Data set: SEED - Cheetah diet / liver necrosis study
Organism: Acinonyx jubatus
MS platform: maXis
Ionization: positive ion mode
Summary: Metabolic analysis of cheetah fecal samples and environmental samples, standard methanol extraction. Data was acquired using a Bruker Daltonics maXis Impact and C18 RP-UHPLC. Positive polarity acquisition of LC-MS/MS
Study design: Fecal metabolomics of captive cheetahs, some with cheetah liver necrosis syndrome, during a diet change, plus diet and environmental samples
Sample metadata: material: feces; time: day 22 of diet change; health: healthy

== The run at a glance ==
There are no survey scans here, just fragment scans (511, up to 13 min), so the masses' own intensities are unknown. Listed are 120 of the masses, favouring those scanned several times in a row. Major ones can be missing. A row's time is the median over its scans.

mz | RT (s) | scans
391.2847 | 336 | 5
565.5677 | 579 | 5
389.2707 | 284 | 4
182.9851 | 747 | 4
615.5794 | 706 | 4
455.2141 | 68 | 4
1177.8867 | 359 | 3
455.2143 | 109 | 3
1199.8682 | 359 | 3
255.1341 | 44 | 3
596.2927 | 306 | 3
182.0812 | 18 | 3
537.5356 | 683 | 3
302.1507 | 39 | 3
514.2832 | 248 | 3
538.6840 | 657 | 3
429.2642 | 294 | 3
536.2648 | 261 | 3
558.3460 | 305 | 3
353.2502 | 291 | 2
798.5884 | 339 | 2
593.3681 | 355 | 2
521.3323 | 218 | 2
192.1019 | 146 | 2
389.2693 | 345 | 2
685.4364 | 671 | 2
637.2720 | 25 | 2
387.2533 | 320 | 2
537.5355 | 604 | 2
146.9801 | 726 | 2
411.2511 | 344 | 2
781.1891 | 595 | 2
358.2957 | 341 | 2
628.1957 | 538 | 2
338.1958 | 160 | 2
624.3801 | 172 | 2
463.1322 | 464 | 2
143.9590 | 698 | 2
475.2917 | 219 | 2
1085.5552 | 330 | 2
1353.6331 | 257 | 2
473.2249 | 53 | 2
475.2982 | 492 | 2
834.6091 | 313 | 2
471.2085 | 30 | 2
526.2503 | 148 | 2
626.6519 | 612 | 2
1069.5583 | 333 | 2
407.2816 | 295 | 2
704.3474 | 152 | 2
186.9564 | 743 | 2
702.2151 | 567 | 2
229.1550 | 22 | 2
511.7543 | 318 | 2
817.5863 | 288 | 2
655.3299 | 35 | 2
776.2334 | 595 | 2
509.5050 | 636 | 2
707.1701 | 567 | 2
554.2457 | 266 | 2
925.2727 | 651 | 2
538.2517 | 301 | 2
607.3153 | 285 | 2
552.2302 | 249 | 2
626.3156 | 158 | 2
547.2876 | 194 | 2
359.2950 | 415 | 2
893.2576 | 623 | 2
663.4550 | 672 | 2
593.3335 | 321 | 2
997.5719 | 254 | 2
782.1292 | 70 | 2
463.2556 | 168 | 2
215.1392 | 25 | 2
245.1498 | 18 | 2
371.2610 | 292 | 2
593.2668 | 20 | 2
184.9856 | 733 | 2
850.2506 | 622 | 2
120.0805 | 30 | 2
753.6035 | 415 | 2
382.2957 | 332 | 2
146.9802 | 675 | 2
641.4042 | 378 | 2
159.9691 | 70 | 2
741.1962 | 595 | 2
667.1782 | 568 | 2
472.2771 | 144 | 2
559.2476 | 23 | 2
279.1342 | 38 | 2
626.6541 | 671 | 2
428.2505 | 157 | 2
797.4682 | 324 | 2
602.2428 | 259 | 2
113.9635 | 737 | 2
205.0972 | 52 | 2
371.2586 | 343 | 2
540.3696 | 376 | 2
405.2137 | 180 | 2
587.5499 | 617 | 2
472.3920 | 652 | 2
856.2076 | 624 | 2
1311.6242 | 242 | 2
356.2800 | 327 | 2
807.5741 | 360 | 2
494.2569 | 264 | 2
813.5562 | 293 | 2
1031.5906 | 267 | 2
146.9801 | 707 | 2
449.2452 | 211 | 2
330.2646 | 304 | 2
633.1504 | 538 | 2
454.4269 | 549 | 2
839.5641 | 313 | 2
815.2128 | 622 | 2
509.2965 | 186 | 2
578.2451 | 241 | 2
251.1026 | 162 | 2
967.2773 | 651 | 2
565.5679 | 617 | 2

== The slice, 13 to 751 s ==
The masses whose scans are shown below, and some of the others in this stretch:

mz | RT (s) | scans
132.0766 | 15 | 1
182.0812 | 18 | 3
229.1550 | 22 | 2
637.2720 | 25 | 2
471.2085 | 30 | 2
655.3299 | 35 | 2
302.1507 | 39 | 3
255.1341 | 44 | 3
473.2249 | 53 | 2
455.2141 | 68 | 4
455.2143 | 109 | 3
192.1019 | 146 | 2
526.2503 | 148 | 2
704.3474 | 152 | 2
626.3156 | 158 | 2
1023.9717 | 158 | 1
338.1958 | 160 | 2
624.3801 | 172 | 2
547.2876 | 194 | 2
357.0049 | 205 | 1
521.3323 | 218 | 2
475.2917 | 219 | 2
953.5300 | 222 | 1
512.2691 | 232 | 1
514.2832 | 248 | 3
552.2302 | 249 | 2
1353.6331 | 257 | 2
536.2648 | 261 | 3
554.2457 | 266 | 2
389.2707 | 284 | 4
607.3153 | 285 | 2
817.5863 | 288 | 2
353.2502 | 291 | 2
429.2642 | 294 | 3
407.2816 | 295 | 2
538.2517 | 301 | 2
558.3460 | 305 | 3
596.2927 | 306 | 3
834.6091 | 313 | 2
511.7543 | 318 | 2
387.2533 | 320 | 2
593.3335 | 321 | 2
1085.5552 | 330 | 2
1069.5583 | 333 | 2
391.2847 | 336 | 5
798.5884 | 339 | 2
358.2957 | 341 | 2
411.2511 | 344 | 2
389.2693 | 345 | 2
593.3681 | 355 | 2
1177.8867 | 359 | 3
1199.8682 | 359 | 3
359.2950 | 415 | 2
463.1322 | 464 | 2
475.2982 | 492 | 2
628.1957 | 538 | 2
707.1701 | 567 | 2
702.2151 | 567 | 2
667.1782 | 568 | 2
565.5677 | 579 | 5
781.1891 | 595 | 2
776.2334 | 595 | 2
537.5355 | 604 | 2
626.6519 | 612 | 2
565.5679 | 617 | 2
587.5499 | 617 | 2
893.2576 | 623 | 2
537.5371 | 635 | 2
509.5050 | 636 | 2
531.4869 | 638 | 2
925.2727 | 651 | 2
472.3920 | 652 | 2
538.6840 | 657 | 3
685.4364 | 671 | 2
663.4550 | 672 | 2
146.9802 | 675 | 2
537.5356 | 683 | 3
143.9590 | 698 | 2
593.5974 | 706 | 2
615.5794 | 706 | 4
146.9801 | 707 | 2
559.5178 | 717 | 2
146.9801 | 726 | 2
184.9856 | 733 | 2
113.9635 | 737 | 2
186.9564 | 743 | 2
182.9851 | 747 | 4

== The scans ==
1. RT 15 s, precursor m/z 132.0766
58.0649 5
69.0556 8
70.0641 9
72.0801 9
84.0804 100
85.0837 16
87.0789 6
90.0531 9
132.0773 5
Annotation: Best ion formula, uncertain: C4H10N3O2+. Some main peaks are unassigned, so the spectrum may be mixed.

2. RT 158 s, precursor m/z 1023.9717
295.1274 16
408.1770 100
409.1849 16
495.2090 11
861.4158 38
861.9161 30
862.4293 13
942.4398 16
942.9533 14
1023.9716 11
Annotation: Mass differences fit C6H10O5 to 861.9161. No formula scored well. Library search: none.

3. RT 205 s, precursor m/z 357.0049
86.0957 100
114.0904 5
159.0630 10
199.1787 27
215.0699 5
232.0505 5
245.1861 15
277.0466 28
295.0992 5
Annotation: Mass differences fit SO3 to 277.0466. Fragments with one fitting formula: 86.0957 C5H12N+. No formula scored well. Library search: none.

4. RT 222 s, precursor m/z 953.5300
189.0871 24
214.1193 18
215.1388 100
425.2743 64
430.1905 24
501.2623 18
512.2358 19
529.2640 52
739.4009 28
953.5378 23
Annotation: Peaks explained: 215.1388 C10H19N2O3+, 214.1193 C9H16N3O3+, 189.0871 C7H13N2O4+. Tentatively CC(C)CC(NC(=O)C(N)CC(N)=O)C(=O)NC(CCC(=O)O)C(=O)NC(C(=O)NC(CO)C(=O)N1CCCC1C(=O)N1CCCC1C(=O)NC(C(=O)NC(C(=O)O)C(C)C)C(C)C)C(C)C or a related isomer (C43H72N10O14, [M+H]+).

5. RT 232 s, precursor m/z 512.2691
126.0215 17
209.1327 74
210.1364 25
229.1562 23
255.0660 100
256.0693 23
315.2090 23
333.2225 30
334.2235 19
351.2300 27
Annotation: C26H42NO7S+; most likely C26H41NO7S as [M+H]+. No structure assigned. Class: Steroids and steroid derivatives.
Ranked candidates for C26H41NO7S [M+H]+: CC(CCC(=O)NCCS(=O)(=O)O)C1CCC2C3C(O)CC4=CC(=O)CCC4(C)C3CC(O)C12C (in silico) 0.13; none of these 0.87

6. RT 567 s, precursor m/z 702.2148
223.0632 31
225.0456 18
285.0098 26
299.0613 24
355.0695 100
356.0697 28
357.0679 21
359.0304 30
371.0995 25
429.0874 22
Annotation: Reads as siloxane background ion.

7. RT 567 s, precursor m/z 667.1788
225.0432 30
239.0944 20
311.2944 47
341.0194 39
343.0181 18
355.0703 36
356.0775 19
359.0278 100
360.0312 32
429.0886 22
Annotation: Reads as siloxane background ion.

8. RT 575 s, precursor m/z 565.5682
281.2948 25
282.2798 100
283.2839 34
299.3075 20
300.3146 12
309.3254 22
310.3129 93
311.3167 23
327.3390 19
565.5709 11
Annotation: Best ion formula, uncertain: C36H73N2O2+. The call may need more than this one scan.

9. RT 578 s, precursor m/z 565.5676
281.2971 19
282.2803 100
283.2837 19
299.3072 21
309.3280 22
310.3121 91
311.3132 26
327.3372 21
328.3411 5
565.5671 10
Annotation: Best ion formula, uncertain: C36H73N2O2+. The call may need more than this one scan.

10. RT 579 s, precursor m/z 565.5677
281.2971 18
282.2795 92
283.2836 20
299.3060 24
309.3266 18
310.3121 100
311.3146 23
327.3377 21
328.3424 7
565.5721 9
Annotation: Best ion formula, uncertain: C36H73N2O2+. The call may need more than this one scan.

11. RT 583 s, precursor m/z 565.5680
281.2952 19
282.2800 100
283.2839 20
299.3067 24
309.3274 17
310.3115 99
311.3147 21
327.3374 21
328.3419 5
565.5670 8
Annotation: [M+H]+ of C36H72N2O2; probably N-[2-(hexadecanoylamino)ethyl]octadecanamide, CCCCCCCCCCCCCCCCCC(=O)NCCNC(=O)CCCCCCCCCCCCCCC or a near isomer. Class: Fatty Acyls.

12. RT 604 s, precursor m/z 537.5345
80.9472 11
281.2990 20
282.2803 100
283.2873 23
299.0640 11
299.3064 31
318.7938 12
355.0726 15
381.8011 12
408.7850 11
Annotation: Tentatively N-[2-(hexadecanoylamino)ethyl]hexadecanamide, CCCCCCCCCCCCCCCC(=O)NCCNC(=O)CCCCCCCCCCCCCCC or a related isomer (C34H68N2O2, [M+H]+). Class: Fatty Acyls.

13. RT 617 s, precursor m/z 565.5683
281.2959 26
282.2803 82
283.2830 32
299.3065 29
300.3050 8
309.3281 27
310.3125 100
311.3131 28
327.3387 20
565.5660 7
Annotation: Best ion formula, uncertain: C36H73N2O2+. The call may need more than this one scan.

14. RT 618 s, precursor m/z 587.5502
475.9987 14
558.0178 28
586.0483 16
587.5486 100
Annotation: Reads as inorganic or metal-containing ion. A better scan would help confirm this.

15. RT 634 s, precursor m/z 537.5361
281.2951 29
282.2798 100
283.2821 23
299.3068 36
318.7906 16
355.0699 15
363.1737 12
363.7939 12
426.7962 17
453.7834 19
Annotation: Tentatively N-[2-(hexadecanoylamino)ethyl]hexadecanamide, CCCCCCCCCCCCCCCC(=O)NCCNC(=O)CCCCCCCCCCCCCCC or a related isomer (C34H68N2O2, [M+H]+). Class: Fatty Acyls.

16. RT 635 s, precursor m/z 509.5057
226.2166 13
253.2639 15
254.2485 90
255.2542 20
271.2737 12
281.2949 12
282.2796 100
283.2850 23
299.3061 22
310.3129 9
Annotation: Tentatively N-[2-(tetradecanoylamino)ethyl]hexadecanamide, CCCCCCCCCCCCCCCC(=O)NCCNC(=O)CCCCCCCCCCCCC or a related isomer (C32H64N2O2, [M+H]+). Class: Fatty Acyls.

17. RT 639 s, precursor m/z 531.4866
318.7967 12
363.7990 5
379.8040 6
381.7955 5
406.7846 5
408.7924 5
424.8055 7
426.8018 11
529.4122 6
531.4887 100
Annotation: Elutes with scan 16, and the two masses fit one molecule, C32H64N2O2, as [M+H]+ there and [M+Na]+ here. So this ion is probably C32H64N2NaO2+.

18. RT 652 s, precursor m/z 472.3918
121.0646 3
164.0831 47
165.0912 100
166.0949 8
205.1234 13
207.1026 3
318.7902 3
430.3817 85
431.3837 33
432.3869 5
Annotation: Mass differences fit C2H2O to 430.3817. Candidate ion formulas, none certain: C27H55NO3P+ 0.25. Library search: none.

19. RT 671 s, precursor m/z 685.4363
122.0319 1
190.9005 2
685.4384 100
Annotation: Reads as siloxane background ion. A better scan would help confirm this.

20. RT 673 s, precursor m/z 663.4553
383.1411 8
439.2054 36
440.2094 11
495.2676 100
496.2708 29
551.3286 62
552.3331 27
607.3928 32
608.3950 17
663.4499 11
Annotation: [M+H]+, C42H63O4P, O=P(Oc1ccc(C(C)(C)C)cc1C(C)(C)C)(Oc1ccc(C(C)(C)C)cc1C(C)(C)C)Oc1ccc(C(C)(C)C)cc1C(C)(C)C, Tris(2,4-di-tert-butylphenyl)phosphate [level 2] No standard was run, so an isomer is possible. Belongs to Organic phosphoric acids and derivatives.

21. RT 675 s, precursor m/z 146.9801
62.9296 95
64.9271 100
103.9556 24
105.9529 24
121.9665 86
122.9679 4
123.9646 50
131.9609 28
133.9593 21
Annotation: Reads as inorganic or metal-containing ion.

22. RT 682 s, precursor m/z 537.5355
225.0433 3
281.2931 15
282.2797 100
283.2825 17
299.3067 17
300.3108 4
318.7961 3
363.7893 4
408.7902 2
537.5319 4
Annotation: Tentatively N-[2-(hexadecanoylamino)ethyl]hexadecanamide, CCCCCCCCCCCCCCCC(=O)NCCNC(=O)CCCCCCCCCCCCCCC or a related isomer (C34H68N2O2, [M+H]+). Class: Fatty Acyls.

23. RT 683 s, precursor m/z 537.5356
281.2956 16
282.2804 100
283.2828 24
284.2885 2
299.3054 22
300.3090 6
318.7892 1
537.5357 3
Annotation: Tentatively N-[2-(hexadecanoylamino)ethyl]hexadecanamide, CCCCCCCCCCCCCCCC(=O)NCCNC(=O)CCCCCCCCCCCCCCC or a related isomer (C34H68N2O2, [M+H]+). Class: Fatty Acyls.

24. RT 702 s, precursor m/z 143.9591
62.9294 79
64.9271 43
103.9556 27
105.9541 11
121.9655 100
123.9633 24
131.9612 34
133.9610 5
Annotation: Reads as inorganic or metal-containing ion.

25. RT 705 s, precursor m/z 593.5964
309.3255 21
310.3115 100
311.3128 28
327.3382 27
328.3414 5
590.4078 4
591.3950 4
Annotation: [M+H]+ of C38H76N2O2; probably CCCCCCCCCCCCCCCCCC(=O)NCCNC(=O)CCCCCCCCCCCCCCCCC or a near isomer. Class: Fatty Acyls.

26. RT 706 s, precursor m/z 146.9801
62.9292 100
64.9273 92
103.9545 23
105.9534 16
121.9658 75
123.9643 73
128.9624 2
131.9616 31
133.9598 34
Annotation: Reads as inorganic or metal-containing ion.

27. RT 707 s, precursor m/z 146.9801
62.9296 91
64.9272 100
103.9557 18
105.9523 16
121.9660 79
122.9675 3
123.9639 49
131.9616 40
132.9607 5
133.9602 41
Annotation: Reads as inorganic or metal-containing ion.

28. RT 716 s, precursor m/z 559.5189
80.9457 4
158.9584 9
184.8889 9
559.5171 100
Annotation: Reads as inorganic or metal-containing ion.

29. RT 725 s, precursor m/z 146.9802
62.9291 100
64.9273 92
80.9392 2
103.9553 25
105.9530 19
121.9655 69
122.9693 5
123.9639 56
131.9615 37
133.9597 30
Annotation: Reads as inorganic or metal-containing ion.

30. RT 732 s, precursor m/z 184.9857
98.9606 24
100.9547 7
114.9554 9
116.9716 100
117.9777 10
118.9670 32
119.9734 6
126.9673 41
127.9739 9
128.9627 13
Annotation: Reads as inorganic or metal-containing ion.

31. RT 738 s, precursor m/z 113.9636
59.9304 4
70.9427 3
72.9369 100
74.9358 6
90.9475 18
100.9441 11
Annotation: Reads as inorganic or metal-containing ion.

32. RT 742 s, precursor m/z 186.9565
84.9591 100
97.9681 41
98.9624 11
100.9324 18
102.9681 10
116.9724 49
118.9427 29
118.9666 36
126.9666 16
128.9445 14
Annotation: Reads as inorganic or metal-containing ion.

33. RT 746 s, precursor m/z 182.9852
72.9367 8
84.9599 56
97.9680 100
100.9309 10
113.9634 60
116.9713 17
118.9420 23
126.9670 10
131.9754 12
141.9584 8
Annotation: Reads as inorganic or metal-containing ion.

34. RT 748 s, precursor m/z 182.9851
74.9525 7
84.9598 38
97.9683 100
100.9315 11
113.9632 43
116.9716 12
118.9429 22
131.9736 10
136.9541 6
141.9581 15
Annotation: Reads as inorganic or metal-containing ion.

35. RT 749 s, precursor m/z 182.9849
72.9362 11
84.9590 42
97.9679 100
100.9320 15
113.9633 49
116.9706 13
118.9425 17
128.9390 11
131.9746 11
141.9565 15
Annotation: Reads as inorganic or metal-containing ion.

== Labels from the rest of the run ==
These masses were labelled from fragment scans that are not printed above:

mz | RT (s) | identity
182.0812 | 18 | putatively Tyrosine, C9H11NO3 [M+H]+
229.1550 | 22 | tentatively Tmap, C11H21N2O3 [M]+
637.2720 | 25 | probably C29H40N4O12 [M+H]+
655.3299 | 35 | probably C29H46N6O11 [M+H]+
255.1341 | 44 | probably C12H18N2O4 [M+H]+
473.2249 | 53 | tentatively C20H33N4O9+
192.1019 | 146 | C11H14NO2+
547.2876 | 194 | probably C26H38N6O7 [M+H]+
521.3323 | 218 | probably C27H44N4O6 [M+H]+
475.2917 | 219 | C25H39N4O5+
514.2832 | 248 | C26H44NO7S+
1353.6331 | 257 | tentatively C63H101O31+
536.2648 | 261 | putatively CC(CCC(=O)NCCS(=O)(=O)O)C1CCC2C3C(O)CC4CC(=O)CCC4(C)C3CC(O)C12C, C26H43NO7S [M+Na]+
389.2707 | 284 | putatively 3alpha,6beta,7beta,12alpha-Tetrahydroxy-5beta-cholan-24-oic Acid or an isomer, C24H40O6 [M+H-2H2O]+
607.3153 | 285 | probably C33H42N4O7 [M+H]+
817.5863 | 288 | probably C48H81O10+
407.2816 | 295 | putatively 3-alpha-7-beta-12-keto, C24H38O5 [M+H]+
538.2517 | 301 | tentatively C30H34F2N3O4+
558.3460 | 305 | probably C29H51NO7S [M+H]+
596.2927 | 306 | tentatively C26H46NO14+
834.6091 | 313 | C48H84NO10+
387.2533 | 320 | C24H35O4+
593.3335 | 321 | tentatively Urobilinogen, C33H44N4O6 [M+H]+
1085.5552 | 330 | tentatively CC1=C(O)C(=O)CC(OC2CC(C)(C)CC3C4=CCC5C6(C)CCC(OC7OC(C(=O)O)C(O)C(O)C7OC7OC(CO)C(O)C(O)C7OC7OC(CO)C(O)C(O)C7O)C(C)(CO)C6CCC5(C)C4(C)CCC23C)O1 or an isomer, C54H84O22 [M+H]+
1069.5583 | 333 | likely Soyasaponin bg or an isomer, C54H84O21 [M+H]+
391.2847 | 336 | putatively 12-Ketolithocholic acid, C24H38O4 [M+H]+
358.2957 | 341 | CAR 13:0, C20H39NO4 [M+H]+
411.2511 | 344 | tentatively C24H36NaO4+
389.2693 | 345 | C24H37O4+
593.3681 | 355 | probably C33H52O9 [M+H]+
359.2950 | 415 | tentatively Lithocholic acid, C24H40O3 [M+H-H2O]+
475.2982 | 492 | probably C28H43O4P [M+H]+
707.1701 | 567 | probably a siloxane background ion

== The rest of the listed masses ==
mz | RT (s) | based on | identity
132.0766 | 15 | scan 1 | tentatively C4H10N3O2+ (the spectrum may be mixed)
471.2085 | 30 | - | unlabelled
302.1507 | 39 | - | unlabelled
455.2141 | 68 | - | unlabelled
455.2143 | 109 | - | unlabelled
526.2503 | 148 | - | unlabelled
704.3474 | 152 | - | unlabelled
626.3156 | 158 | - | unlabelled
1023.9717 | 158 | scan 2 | unlabelled
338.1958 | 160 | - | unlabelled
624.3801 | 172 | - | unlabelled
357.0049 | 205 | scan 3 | unlabelled
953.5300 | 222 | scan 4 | tentatively CC(C)CC(NC(=O)C(N)CC(N)=O)C(=O)NC(CCC(=O)O)C(=O)NC(C(=O)NC(CO)C(=O)N1CCCC1C(=O)N1CCCC1C(=O)NC(C(=O)NC(C(=O)O)C(C)C)C(C)C)C(C)C or an isomer, C43H72N10O14 [M+H]+
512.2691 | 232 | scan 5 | probably C26H41NO7S [M+H]+
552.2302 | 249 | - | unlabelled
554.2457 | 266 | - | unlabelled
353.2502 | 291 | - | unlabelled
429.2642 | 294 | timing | probably [M+Na]+ of the molecule that gives 407.2816 (putatively 3-alpha-7-beta-12-keto)
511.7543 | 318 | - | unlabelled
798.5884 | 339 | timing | probably [2M+NH4]+ of the molecule that gives 391.2847 (putatively 12-Ketolithocholic acid)
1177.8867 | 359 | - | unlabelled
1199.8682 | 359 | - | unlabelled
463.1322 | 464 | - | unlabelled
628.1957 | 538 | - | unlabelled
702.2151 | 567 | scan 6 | probably a siloxane background ion
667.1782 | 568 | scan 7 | probably a siloxane background ion
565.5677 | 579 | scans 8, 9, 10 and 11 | likely N-[2-(hexadecanoylamino)ethyl]octadecanamide or an isomer, C36H72N2O2 [M+H]+, usually a lab contaminant
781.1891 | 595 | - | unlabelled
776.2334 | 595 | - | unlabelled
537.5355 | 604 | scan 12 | tentatively N-[2-(hexadecanoylamino)ethyl]hexadecanamide or an isomer, C34H68N2O2 [M+H]+, usually a lab contaminant
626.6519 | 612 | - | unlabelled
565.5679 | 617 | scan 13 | tentatively C36H73N2O2+
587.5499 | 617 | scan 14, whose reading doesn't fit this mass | unlabelled
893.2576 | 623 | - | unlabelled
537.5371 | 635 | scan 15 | tentatively N-[2-(hexadecanoylamino)ethyl]hexadecanamide or an isomer, C34H68N2O2 [M+H]+, usually a lab contaminant
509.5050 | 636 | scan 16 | tentatively N-[2-(tetradecanoylamino)ethyl]hexadecanamide or an isomer, C32H64N2O2 [M+H]+, usually a lab contaminant
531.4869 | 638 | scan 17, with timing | probably [M+Na]+ of the molecule that gives 509.5050 (C32H64N2O2), usually a lab contaminant
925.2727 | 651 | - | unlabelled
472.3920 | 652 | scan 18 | unlabelled
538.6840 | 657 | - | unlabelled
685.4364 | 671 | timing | probably [M+Na]+ of the molecule that gives 663.4550 (putatively Tris(2,4-di-tert-butylphenyl)phosphate), usually a lab contaminant
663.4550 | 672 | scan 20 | putatively Tris(2,4-di-tert-butylphenyl)phosphate, C42H63O4P [M+H]+, usually a lab contaminant
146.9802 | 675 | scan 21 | probably an inorganic or metal-containing ion
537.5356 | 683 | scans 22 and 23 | tentatively N-[2-(hexadecanoylamino)ethyl]hexadecanamide or an isomer, C34H68N2O2 [M+H]+, usually a lab contaminant
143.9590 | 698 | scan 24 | probably an inorganic or metal-containing ion
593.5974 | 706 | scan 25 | likely CCCCCCCCCCCCCCCCCC(=O)NCCNC(=O)CCCCCCCCCCCCCCCCC or an isomer, C38H76N2O2 [M+H]+, usually a lab contaminant
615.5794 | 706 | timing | probably [M+Na]+ of the molecule that gives 593.5974 (C38H76N2O2), usually a lab contaminant
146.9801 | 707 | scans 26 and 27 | probably an inorganic or metal-containing ion
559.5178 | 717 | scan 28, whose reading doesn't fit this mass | unlabelled
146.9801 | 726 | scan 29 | probably an inorganic or metal-containing ion
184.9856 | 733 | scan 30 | probably an inorganic or metal-containing ion
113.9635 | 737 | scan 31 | probably an inorganic or metal-containing ion
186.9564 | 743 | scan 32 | probably an inorganic or metal-containing ion
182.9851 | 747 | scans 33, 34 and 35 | probably an inorganic or metal-containing ion

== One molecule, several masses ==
- At 295 s, 2 masses probably come from one molecule, putatively 3-alpha-7-beta-12-keto (C24H38O5): 407.2816 [M+H]+ and 429.2642 [M+Na]+.
- At 336 s, 2 masses probably come from one molecule, putatively 12-Ketolithocholic acid (C24H38O4): 391.2847 [M+H]+ and 798.5884 [2M+NH4]+.
- At 636 s, 2 masses probably come from one molecule, tentatively N-[2-(tetradecanoylamino)ethyl]hexadecanamide or an isomer (C32H64N2O2), usually a lab contaminant: 509.5050 [M+H]+ and 531.4869 [M+Na]+.
- At 672 s, 2 masses probably come from one molecule, putatively Tris(2,4-di-tert-butylphenyl)phosphate (C42H63O4P), usually a lab contaminant: 663.4550 [M+H]+ and 685.4364 [M+Na]+.
- At 706 s, 2 masses probably come from one molecule, likely CCCCCCCCCCCCCCCCCC(=O)NCCNC(=O)CCCCCCCCCCCCCCCCC or an isomer (C38H76N2O2), usually a lab contaminant: 593.5974 [M+H]+ and 615.5794 [M+Na]+.